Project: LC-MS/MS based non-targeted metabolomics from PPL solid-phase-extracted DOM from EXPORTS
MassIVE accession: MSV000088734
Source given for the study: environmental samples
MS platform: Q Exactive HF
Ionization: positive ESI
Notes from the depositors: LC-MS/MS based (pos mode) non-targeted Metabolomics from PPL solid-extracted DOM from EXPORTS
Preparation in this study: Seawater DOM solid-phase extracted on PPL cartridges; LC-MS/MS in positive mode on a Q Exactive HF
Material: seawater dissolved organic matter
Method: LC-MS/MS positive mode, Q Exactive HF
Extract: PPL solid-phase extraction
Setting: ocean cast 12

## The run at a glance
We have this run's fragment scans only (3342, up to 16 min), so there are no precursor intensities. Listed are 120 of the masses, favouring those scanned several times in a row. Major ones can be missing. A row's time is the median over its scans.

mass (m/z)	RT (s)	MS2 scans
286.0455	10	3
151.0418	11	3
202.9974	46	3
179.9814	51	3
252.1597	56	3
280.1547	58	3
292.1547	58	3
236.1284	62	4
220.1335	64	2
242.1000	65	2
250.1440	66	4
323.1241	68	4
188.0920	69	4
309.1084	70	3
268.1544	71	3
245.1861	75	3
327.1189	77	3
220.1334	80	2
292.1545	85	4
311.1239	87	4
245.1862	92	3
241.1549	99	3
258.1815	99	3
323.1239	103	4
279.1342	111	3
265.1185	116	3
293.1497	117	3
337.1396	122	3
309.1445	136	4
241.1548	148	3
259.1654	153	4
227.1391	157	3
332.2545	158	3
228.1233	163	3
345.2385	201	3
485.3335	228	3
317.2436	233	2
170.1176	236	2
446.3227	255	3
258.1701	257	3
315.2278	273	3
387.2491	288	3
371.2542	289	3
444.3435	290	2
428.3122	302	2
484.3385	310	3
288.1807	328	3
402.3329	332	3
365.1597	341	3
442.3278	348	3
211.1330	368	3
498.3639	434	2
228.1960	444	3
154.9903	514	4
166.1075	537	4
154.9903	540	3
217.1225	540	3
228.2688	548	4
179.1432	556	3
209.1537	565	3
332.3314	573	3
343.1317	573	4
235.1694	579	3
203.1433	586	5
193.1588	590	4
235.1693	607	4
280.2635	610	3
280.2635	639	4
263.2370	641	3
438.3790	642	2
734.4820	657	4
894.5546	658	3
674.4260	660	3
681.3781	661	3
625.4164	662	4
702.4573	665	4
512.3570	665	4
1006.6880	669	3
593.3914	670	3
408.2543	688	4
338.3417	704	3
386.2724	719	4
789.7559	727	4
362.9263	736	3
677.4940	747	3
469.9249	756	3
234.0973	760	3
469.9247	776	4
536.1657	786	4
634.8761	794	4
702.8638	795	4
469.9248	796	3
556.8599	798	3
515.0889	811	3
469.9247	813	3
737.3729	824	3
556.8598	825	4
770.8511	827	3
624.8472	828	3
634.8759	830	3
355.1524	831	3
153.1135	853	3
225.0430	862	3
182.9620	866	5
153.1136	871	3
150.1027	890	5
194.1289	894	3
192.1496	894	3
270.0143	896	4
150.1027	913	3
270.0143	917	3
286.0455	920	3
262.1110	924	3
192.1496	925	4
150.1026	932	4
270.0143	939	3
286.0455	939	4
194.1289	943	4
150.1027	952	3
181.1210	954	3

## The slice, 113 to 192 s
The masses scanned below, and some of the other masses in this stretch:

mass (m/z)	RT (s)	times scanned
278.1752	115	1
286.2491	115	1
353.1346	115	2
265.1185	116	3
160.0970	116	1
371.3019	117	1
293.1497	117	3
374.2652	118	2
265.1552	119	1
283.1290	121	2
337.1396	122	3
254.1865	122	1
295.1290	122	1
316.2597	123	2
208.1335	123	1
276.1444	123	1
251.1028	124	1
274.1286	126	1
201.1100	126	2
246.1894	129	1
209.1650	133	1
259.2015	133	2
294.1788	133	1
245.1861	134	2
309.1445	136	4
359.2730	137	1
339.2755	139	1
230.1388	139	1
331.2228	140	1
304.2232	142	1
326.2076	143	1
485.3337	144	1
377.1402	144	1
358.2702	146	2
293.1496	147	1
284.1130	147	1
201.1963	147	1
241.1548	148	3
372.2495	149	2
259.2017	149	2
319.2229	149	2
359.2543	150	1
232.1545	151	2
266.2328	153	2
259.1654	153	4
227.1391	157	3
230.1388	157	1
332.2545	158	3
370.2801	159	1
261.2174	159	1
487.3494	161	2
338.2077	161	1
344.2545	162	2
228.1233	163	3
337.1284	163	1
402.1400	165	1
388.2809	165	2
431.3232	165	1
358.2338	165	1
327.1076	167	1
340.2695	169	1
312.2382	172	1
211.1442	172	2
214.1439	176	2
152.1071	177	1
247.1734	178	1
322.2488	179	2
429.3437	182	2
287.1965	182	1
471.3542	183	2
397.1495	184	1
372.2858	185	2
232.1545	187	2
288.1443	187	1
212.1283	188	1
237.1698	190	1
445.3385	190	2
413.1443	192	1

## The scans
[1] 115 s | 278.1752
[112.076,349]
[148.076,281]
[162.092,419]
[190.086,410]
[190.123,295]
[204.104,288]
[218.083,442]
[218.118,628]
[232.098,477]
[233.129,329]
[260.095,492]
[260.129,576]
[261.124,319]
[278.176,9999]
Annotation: Ion formula C16H24NO3+; adduct and structure open.
Assigned peaks:
278.176: precursor
218.118: C13H16NO2+ (loss of C3H8O)
190.123: C12H16NO+ (loss of C4H8O2)
190.086: C11H12NO2+ (loss of C5H12O)
162.092: C10H12NO+
148.076: C9H10NO+
112.076: C6H10NO+

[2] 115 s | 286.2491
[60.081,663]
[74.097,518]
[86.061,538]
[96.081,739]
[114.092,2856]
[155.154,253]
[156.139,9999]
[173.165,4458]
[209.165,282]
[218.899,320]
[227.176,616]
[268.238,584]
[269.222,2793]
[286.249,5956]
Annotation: Ion C15H32N3O2+, likely [M+H]+ of C15H31N3O2; structure open.
Assigned peaks:
286.249: precursor
269.222: C15H29N2O2+ (loss of NH3)
268.238: C15H30N3O+ (loss of H2O)
227.176: C12H23N2O2+ (loss of C3H9N)
173.165: C9H21N2O+
156.139: C9H18NO+
114.092: C6H12NO+
96.081: C6H10N+
86.061: C4H8NO+
74.097: C4H12N+
60.081: C3H10N+

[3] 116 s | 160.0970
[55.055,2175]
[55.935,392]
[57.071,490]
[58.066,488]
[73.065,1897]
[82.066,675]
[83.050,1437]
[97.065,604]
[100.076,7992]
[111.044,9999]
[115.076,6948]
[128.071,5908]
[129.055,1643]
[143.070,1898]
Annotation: Ion C7H14NO3+, likely [M+H]+ of C7H13NO3; structure open. Class: Fatty Acyls.
Assigned peaks:
143.070: C7H11O3+ (loss of NH3)
129.055: C6H9O3+ (loss of CH5N)
128.071: C6H10NO2+ (loss of CH4O)
115.076: C6H11O2+ (loss of CH3NO)
111.044: C6H7O2+
100.076: C5H10NO+ (loss of C2H4O2)
97.065: C6H9O+ (loss of CH5NO2)
83.050: C5H7O+ (loss of C2H7NO2)
82.066: C5H8N+ (loss of C2H6O3)
73.065: C4H9O+ (loss of C3H5NO2)
58.066: C3H8N+
57.071: C4H9+
55.055: C4H7+

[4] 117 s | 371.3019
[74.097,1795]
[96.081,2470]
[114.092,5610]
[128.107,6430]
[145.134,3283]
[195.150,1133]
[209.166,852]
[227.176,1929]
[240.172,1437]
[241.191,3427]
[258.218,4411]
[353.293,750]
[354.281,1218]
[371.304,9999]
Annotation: Ion C19H39N4O3+, likely [M+H]+ of C19H38N4O3; structure open. Class: Carboxylic acids and derivatives.
Assigned peaks:
371.304: precursor
353.293: C19H37N4O2+ (loss of H2O)
258.218: C13H28N3O2+
241.191: C13H25N2O2+
240.172: C12H22N3O2+
227.176: C12H23N2O2+
209.166: C12H21N2O+
195.150: C11H19N2O+
145.134: C7H17N2O+
128.107: C7H14NO+
114.092: C6H12NO+
96.081: C6H10N+
74.097: C4H12N+

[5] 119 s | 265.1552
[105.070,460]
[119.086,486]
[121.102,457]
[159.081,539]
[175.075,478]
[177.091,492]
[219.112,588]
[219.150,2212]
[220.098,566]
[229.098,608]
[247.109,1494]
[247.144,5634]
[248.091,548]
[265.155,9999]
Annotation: Ion formula C14H21N2O3+; adduct and structure open.
Assigned peaks:
265.155: precursor
247.144: C14H19N2O2+ (loss of H2O)
220.098: C12H14NO3+ (loss of C2H7N)
219.150: C13H19N2O+ (loss of CH2O2)
177.091: C11H13O2+ (loss of C3H8N2O)
175.075: C11H11O2+ (loss of C3H10N2O)
159.081: C11H11O+
121.102: C9H13+
119.086: C9H11+
105.070: C8H9+

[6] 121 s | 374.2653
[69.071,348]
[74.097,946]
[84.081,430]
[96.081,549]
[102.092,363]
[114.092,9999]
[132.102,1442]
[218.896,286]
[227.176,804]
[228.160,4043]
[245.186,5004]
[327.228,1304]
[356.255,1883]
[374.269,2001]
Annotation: Ion C18H36N3O5+, likely [M+H]+ of C18H35N3O5; structure open.
Assigned peaks:
374.269: precursor
356.255: C18H34N3O4+ (loss of H2O)
327.228: C17H31N2O4+ (loss of CH5NO)
245.186: C12H25N2O3+
228.160: C12H22NO3+
227.176: C12H23N2O2+
132.102: C6H14NO2+
114.092: C6H12NO+
96.081: C6H10N+
84.081: C5H10N+
74.097: C4H12N+

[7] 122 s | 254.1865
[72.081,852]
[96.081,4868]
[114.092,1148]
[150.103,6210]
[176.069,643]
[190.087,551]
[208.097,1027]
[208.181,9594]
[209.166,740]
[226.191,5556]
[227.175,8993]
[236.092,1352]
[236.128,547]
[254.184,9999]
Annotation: Mass differences fit HCN to 227.175, CO to 226.191, CH2O2 to 208.181. By mass alone: 150.103 C8H12N3+, 114.092 C6H12NO+, 96.081 C6H10N+, 72.081 C4H10N+.

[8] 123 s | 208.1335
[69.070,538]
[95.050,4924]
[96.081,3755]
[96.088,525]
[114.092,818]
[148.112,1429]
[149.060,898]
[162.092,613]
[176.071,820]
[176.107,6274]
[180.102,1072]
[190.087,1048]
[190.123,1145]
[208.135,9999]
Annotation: Ion formula C12H18NO2+; adduct and structure open.
Assigned peaks:
208.135: precursor
190.123: C12H16NO+ (loss of H2O)
180.102: C10H14NO2+ (loss of C2H4)
176.107: C11H14NO+ (loss of CH4O)
162.092: C10H12NO+ (loss of C2H6O)
149.060: C9H9O2+ (loss of C3H9N)
148.112: C10H14N+ (loss of C2H4O2)
114.092: C6H12NO+ (loss of C6H6O)
96.081: C6H10N+
95.050: C6H7O+
69.070: C5H9+

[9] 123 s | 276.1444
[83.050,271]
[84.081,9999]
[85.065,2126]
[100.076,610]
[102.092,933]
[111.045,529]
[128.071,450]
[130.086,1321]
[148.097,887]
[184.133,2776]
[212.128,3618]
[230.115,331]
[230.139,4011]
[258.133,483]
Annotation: Ion C12H22NO6+, likely [M+H]+ of C12H21NO6; structure open.
Assigned peaks:
230.139: C11H20NO4+ (loss of CH2O2)
212.128: C11H18NO3+ (loss of CH2O2 + H2O)
184.133: C10H18NO2+ (loss of C2H4O4)
148.097: C6H14NO3+
130.086: C6H12NO2+
128.071: C6H10NO2+
111.045: C6H7O2+
102.092: C5H12NO+
100.076: C5H10NO+
85.065: C5H9O+
84.081: C5H10N+

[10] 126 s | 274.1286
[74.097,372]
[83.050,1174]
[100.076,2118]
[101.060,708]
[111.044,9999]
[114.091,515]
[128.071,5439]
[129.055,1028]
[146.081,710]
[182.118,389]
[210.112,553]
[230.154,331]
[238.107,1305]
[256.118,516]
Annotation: Ion C12H20NO6+, likely [M+H]+ of C12H19NO6; structure open.
Assigned peaks:
238.107: C12H16NO4+ (loss of 2 H2O)
146.081: C6H12NO3+
129.055: C6H9O3+
128.071: C6H10NO2+
114.091: C6H12NO+
111.044: C6H7O2+
101.060: C5H9O2+
100.076: C5H10NO+
83.050: C5H7O+

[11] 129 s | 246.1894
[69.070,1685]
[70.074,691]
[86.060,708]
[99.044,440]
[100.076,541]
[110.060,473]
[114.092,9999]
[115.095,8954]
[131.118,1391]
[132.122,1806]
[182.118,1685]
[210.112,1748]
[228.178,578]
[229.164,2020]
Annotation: Mass differences fit NH3 to 229.164. By mass alone: 114.092 C6H12NO+, 100.076 C5H10NO+, 86.060 C4H8NO+, 69.070 C5H9+.

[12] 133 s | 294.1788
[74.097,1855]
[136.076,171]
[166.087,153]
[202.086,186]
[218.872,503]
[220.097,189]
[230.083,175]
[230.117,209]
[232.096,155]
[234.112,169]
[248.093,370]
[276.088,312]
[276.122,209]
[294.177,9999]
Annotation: By mass alone: 74.097 C4H12N+.

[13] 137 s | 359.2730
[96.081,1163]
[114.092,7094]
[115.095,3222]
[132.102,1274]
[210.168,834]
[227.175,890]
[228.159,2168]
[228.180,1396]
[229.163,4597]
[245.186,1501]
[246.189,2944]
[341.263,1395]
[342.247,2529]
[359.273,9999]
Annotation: Tentative composition C18H36N3O4+. The selected precursor is its M+1 isotope peak.

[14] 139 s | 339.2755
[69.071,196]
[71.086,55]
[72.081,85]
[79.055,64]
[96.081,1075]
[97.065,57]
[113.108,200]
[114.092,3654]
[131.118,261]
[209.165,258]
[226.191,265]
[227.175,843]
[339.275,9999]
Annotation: Tentative composition C18H35N4O2+.
Assigned peaks:
339.275: precursor
227.175: C12H23N2O2+
226.191: C12H24N3O+
209.165: C12H21N2O+
131.118: C6H15N2O+
114.092: C6H12NO+
113.108: C6H13N2+
96.081: C6H10N+
69.071: C5H9+

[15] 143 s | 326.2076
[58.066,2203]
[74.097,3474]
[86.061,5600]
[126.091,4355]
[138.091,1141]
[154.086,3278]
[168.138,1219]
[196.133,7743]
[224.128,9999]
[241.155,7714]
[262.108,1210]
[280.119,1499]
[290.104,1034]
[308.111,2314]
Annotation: Tentative composition C16H28N3O4+. Another ion of the same compound would help confirm this.
Assigned peaks:
241.155: C12H21N2O3+ (loss of C4H7NO)
224.128: C12H18NO3+
196.133: C11H18NO2+
168.138: C10H18NO+
154.086: C8H12NO2+
138.091: C8H12NO+
126.091: C7H12NO+
86.061: C4H8NO+
74.097: C4H12N+
58.066: C3H8N+

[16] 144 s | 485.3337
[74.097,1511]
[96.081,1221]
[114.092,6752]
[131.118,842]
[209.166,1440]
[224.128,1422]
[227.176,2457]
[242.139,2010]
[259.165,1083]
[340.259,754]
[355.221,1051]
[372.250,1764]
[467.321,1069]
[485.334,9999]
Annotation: Ion C24H45N4O6+, likely [M+H]+ of C24H44N4O6; structure open.
Assigned peaks:
485.334: precursor
372.250: C18H34N3O5+
259.165: C12H23N2O4+
242.139: C12H20NO4+
227.176: C12H23N2O2+
209.166: C12H21N2O+
131.118: C6H15N2O+
114.092: C6H12NO+
96.081: C6H10N+
74.097: C4H12N+

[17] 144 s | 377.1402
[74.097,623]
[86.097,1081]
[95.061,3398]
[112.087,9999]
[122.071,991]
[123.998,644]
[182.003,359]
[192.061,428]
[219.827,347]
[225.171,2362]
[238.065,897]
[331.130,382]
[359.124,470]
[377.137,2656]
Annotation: By mass alone: 122.071 C6H8N3+, 112.087 C5H10N3+, 95.061 C5H7N2+, 86.097 C5H12N+, 74.097 C4H12N+.

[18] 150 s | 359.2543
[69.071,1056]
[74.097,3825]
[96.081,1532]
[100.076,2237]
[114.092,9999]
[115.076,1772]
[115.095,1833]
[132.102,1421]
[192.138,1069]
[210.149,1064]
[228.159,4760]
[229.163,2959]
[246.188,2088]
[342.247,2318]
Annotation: By mass alone: 132.102 C6H14NO2+, 115.076 C6H11O2+, 114.092 C6H12NO+, 100.076 C5H10NO+, 96.081 C6H10N+, 74.097 C4H12N+, 69.071 C5H9+.

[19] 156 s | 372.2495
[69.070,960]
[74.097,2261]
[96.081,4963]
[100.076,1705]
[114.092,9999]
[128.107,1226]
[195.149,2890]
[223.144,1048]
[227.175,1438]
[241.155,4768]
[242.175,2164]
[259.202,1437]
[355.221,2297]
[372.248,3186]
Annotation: Ion C18H34N3O5+, likely [M+H]+ of C18H33N3O5; structure open.
Assigned peaks:
372.248: precursor
259.202: C13H27N2O3+
242.175: C13H24NO3+
241.155: C12H21N2O3+
227.175: C12H23N2O2+
223.144: C12H19N2O2+
195.149: C11H19N2O+
128.107: C7H14NO+
114.092: C6H12NO+
100.076: C5H10NO+
96.081: C6H10N+
74.097: C4H12N+
69.070: C5H9+

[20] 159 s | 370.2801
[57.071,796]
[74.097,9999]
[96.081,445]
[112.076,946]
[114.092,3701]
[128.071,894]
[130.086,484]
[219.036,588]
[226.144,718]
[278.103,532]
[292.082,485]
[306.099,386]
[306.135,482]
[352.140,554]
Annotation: By mass alone: 128.071 C6H10NO2+, 114.092 C6H12NO+, 112.076 C6H10NO+, 74.097 C4H12N+.

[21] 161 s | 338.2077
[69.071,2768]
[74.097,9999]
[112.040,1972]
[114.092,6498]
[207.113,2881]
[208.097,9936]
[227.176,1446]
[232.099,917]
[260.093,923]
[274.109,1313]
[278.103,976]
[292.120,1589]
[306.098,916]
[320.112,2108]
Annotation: Tentative formulas, best first: C17H28N3O4+, score 0.92. The first would be C17H27N3O4 as [M+H]+. If C17H28N3O4+: assigned ions: 227.176 C12H23N2O2+, 208.097 C11H14NO3+, 207.113 C11H15N2O2+, 114.092 C6H12NO+, 112.040 C5H6NO2+, 74.097 C4H12N+, 69.071 C5H9+.

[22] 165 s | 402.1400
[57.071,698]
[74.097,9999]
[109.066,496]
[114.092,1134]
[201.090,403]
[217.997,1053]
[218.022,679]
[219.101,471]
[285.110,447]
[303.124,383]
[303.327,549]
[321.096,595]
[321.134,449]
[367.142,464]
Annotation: Tentative composition C17H24NO10+. Another ion of the same compound would help confirm this.
Assigned peaks:
114.092: C6H12NO+
109.066: C7H9O+
74.097: C4H12N+
57.071: C4H9+

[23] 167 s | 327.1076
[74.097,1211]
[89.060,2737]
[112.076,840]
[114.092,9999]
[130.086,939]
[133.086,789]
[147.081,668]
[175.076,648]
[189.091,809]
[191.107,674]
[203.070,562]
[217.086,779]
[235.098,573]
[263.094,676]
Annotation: Ion C15H19O8+, likely [M+H]+ of C15H18O8; structure open. Some main peaks are unassigned, so the spectrum may be mixed.

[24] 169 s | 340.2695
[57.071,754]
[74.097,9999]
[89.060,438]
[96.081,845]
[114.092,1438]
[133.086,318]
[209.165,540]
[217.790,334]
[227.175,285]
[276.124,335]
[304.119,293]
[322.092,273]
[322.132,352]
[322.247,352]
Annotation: By mass alone: 114.092 C6H12NO+, 96.081 C6H10N+, 74.097 C4H12N+, 57.071 C4H9+.

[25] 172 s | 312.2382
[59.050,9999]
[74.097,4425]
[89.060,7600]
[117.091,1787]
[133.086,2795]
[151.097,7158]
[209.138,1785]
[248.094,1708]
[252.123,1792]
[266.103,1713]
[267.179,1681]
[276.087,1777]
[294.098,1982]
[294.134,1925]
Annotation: Tentative composition C14H34NO6+.
Assigned peaks:
151.097: C6H15O4+
133.086: C6H13O3+
117.091: C6H13O2+
89.060: C4H9O2+
74.097: C4H12N+
59.050: C3H7O+

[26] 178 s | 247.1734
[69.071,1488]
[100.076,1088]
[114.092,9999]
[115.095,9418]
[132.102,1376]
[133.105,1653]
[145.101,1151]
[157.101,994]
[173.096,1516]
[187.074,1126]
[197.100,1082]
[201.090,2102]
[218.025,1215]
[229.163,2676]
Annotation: Tentative composition C12H24NO4+. The selected precursor is its M+1 isotope peak.

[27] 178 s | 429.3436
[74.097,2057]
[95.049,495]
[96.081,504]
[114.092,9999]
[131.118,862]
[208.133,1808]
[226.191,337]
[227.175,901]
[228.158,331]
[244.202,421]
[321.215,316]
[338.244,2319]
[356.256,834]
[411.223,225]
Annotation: Tentative composition C22H45N4O4+. Another ion of the same compound would help confirm this.
Assigned peaks:
356.256: C18H34N3O4+ (loss of C4H11N)
244.202: C12H26N3O2+
227.175: C12H23N2O2+
208.133: C12H18NO2+
131.118: C6H15N2O+
114.092: C6H12NO+
96.081: C6H10N+
95.049: C6H7O+
74.097: C4H12N+

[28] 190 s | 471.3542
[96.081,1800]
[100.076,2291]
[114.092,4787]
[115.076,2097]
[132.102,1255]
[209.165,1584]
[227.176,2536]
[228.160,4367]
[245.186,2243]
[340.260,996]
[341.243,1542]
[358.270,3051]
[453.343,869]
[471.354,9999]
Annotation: Likely NCCCCCC(=O)NCCCCCC(=O)NCCCCCC(=O)NCCCCCC(=O)O (C24H46N4O5, [M+H]+). Class: Fatty Acyls.
Assigned peaks:
471.354: precursor
358.270: C18H36N3O4+
340.260: C18H34N3O3+
245.186: C12H25N2O3+
228.160: C12H22NO3+
227.176: C12H23N2O2+
209.165: C12H21N2O+
132.102: C6H14NO2+
115.076: C6H11O2+
114.092: C6H12NO+
100.076: C5H10NO+
96.081: C6H10N+
Ranked candidates for C24H46N4O5 [M+H]+:
NCCCCCC(=O)NCCCCCC(=O)NCCCCCC(=O)NCCCCCC(=O)O: 0.76
other: 0.24

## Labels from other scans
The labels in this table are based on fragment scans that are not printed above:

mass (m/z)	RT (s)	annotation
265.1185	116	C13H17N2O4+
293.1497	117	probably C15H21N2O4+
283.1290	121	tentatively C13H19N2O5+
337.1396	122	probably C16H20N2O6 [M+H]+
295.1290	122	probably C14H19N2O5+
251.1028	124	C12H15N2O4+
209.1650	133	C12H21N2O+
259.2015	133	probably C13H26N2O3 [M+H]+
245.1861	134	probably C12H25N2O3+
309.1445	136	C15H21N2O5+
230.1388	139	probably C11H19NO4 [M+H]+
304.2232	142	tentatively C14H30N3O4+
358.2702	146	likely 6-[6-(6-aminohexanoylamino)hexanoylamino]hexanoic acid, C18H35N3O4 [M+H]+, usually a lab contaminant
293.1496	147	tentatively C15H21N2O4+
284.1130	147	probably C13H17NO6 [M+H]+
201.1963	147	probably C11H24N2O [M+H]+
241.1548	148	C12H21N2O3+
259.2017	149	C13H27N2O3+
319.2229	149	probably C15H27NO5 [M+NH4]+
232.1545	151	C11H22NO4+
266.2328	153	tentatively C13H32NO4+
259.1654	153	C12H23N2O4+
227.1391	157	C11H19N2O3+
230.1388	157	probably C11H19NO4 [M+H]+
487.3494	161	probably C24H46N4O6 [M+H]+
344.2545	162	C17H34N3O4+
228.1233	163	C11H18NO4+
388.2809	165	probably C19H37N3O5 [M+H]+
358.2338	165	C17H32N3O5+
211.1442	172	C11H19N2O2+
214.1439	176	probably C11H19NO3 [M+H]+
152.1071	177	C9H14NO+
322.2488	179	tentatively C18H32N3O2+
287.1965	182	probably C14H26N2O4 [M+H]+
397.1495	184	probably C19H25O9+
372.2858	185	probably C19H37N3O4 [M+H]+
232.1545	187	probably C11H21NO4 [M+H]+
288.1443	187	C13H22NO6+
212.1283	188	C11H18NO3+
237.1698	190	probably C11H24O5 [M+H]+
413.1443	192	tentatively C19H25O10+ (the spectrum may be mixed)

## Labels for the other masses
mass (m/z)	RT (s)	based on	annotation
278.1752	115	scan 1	C16H24NO3+
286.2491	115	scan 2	probably C15H31N3O2 [M+H]+
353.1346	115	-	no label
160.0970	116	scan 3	probably C7H13NO3 [M+H]+
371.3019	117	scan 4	probably C19H38N4O3 [M+H]+
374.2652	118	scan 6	probably C18H35N3O5 [M+H]+
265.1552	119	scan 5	C14H21N2O3+
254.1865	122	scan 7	no label
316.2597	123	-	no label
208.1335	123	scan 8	C12H18NO2+
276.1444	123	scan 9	probably C12H21NO6 [M+H]+
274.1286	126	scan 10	probably C12H19NO6 [M+H]+
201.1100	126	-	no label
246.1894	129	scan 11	no label
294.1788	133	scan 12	no label
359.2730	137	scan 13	perhaps an isotope peak of C18H36N3O4+
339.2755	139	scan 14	tentatively C18H35N4O2+
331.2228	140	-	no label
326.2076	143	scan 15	tentatively C16H28N3O4+
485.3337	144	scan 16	probably C24H44N4O6 [M+H]+
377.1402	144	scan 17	no label
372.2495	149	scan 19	probably C18H33N3O5 [M+H]+
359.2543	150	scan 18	no label
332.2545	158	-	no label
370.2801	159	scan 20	no label
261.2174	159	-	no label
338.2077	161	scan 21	no label
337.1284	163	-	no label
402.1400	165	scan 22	tentatively C17H24NO10+
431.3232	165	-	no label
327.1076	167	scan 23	probably C15H18O8 [M+H]+ (the spectrum may be mixed)
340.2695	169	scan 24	no label
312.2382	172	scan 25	tentatively C14H34NO6+
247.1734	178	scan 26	perhaps an isotope peak of C12H24NO4+
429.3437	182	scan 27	tentatively C22H45N4O4+
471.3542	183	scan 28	likely NCCCCCC(=O)NCCCCCC(=O)NCCCCCC(=O)NCCCCCC(=O)O, C24H46N4O5 [M+H]+, usually a lab contaminant
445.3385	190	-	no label